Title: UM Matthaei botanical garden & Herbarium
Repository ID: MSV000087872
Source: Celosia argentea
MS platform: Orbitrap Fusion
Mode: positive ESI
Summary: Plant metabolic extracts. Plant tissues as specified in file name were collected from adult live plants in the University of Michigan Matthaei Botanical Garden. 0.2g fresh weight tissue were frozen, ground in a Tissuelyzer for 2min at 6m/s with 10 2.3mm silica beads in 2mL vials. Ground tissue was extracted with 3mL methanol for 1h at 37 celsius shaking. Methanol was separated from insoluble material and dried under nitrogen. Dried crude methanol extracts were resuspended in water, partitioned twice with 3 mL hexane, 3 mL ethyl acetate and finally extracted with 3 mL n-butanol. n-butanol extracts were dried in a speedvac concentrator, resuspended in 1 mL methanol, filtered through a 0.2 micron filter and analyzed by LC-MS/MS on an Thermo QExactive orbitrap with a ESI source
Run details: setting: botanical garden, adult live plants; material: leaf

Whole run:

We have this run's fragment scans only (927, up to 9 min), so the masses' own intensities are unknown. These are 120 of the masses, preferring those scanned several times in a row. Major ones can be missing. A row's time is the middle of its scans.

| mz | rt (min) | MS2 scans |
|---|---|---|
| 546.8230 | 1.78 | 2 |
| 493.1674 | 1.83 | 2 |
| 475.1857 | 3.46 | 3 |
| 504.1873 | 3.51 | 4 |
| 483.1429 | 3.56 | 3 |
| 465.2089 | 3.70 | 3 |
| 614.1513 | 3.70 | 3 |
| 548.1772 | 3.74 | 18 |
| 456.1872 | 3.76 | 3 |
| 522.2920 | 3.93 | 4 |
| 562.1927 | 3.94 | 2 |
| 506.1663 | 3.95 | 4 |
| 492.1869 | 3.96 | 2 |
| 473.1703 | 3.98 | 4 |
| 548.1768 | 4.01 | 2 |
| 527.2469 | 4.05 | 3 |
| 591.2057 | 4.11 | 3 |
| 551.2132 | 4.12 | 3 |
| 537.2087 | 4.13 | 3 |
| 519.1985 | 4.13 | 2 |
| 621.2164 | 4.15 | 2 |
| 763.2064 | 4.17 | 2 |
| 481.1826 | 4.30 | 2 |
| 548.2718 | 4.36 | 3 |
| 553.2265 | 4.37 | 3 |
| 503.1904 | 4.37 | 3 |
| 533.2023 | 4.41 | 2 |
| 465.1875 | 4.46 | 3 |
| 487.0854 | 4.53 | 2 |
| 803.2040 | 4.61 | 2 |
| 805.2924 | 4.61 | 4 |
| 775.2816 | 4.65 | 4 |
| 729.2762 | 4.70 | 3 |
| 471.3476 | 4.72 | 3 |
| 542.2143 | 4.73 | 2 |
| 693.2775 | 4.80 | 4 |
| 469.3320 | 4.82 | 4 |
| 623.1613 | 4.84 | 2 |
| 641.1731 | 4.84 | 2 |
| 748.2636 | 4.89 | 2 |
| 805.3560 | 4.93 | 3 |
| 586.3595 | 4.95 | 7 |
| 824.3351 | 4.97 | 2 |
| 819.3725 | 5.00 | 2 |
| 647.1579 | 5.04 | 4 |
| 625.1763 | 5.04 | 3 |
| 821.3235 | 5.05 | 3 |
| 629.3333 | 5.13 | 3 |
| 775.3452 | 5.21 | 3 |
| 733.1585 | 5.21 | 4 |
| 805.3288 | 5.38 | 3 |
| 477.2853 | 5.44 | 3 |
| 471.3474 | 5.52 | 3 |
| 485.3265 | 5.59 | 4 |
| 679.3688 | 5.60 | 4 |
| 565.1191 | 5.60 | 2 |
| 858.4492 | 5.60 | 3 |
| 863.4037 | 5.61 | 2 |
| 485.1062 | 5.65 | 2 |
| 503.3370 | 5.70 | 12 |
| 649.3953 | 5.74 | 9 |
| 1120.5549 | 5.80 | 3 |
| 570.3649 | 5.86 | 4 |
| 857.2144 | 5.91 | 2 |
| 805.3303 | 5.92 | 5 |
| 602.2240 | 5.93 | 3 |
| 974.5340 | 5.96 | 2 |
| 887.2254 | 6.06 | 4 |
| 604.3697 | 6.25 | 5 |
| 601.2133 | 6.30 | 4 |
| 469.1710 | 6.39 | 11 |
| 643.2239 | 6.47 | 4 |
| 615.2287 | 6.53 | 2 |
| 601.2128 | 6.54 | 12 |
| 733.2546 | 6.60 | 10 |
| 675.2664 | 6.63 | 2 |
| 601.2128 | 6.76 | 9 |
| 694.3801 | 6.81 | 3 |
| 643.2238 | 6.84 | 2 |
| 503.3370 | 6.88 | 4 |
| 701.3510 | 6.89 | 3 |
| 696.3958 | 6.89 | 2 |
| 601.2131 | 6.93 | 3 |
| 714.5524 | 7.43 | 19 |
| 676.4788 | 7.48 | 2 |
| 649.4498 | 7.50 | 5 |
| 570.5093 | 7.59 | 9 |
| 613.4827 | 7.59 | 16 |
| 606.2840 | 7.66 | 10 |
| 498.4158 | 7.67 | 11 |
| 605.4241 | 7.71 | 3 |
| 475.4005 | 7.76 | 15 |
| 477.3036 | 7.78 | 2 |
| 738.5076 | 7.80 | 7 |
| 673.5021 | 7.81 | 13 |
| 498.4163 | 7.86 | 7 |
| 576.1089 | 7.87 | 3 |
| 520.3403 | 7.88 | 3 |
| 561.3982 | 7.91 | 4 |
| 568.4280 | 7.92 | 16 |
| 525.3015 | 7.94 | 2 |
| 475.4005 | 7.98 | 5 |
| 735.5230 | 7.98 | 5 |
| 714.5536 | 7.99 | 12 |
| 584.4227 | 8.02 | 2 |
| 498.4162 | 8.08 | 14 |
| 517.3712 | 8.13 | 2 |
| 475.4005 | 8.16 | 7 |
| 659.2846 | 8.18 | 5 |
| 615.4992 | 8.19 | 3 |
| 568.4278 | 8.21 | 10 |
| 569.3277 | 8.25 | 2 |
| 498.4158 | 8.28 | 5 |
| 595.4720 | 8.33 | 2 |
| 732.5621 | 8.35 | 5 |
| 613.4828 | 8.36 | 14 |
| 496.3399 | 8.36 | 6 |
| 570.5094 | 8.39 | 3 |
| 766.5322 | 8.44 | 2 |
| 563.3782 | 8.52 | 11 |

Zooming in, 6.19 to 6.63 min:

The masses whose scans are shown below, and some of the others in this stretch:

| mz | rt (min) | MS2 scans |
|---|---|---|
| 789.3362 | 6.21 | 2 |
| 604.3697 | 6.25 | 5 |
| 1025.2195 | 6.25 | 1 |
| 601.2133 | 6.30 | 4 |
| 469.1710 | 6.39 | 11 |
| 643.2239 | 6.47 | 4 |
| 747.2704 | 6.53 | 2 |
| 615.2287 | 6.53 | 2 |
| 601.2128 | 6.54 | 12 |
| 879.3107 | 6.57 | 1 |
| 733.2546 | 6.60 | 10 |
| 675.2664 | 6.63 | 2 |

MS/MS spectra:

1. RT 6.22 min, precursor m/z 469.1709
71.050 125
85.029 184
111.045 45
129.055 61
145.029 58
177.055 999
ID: [M+H-H2O]+ of C22H30O12; a weak lead is COc1cc(C=CC(=O)OC2OC(C)C(OC3OC(C)C(O)C(O)C3O)C(O)C2O)ccc1O or something close to it.

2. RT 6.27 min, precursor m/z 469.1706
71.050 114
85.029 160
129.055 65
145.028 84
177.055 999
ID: [M+H-H2O]+ of C22H30O12; a weak lead is COc1cc(C=CC(=O)OC2OC(C)C(OC3OC(C)C(O)C(O)C3O)C(O)C2O)ccc1O or something close to it.

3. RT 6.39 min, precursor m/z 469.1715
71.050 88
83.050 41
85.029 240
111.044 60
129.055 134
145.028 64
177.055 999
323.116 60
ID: [M+H-H2O]+ of C22H30O12; a weak lead is COc1cc(C=CC(=O)OC2OC(C)C(OC3OC(C)C(O)C(O)C3O)C(O)C2O)ccc1O or something close to it.

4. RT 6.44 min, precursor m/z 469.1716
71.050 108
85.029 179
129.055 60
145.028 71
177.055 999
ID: [M+H-H2O]+ of C22H30O12; a weak lead is COc1cc(C=CC(=O)OC2OC(C)C(OC3OC(C)C(O)C(O)C3O)C(O)C2O)ccc1O or something close to it.

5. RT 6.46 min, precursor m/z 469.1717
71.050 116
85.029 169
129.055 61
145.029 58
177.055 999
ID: [M+H-H2O]+ of C22H30O12; a weak lead is COc1cc(C=CC(=O)OC2OC(C)C(OC3OC(C)C(O)C(O)C3O)C(O)C2O)ccc1O or something close to it.

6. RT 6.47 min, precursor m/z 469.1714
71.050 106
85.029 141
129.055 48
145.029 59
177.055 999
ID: [M+H-H2O]+ of C22H30O12; a weak lead is COc1cc(C=CC(=O)OC2OC(C)C(OC3OC(C)C(O)C(O)C3O)C(O)C2O)ccc1O or something close to it.

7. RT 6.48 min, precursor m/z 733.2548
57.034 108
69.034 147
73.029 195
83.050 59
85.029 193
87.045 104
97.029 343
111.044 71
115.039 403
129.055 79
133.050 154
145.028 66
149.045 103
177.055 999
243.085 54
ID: Ion formula probably C32H45O19+.

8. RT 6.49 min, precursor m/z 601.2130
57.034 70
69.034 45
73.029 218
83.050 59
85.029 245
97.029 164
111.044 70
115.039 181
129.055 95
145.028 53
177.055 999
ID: The ion is C27H37O15+.

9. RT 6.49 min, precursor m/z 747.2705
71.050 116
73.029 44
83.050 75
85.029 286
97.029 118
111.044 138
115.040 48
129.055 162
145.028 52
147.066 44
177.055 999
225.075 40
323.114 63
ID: Ion formula probably C33H47O19+.

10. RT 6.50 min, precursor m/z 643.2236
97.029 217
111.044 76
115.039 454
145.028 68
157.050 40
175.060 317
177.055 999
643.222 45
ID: The ion is C29H39O16+. Class: Cinnamic acids and derivatives.

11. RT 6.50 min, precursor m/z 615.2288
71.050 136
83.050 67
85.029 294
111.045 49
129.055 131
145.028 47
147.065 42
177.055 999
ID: Ion formula probably C28H39O15+. This ion alone may not settle the call.

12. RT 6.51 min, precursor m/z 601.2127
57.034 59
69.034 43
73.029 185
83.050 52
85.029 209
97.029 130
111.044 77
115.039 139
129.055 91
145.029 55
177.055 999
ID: The ion is C27H37O15+.

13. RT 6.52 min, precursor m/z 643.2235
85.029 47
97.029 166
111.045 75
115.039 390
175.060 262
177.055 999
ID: The ion is C29H39O16+. Class: Cinnamic acids and derivatives.

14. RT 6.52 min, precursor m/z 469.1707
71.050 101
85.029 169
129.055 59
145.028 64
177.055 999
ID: The ion is C22H29O11+.

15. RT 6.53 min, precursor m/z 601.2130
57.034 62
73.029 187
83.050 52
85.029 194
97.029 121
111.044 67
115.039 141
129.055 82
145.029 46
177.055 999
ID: The ion is C27H37O15+.

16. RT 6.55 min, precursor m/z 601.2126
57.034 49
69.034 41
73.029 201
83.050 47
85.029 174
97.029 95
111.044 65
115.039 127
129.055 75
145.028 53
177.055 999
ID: The ion is C27H37O15+.

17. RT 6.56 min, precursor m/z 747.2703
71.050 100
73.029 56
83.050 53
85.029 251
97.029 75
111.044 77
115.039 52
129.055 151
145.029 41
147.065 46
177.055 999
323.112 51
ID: Ion formula probably C33H47O19+.

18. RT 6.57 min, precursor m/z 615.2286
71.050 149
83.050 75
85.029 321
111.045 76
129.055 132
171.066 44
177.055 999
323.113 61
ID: Ion formula probably C28H39O15+. This ion alone may not settle the call.

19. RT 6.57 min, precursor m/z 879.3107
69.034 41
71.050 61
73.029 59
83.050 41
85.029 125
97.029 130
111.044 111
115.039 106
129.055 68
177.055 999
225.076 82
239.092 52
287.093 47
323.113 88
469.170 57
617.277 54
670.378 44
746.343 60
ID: By mass alone: 129.055 C6H9O3+, 115.039 C5H7O3+, 111.044 C6H7O2+, 97.029 C5H5O2+, 85.029 C4H5O2+. Formula: undetermined. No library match.

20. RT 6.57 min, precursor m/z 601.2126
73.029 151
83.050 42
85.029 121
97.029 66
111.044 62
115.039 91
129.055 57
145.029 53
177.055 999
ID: The ion is C27H37O15+.

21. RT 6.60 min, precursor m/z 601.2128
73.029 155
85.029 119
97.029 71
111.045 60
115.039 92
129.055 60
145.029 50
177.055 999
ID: The ion is C27H37O15+.

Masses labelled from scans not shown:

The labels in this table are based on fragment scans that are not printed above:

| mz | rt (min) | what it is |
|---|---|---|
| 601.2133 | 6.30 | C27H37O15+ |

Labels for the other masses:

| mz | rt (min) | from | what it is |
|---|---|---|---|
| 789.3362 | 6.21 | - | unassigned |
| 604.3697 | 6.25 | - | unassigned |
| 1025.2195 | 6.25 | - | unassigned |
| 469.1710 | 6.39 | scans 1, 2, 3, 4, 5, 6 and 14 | tentatively COc1cc(C=CC(=O)OC2OC(C)C(OC3OC(C)C(O)C(O)C3O)C(O)C2O)ccc1O or an isomer, C22H30O12 [M+H-H2O]+ |
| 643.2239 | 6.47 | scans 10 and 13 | C29H39O16+ |
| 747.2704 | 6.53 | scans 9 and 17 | tentatively C33H47O19+ |
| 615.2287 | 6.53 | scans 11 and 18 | tentatively C28H39O15+ |
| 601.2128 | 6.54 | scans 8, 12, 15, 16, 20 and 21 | C27H37O15+ |
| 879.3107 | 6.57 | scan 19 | unassigned |
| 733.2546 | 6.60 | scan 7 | tentatively C32H45O19+ |
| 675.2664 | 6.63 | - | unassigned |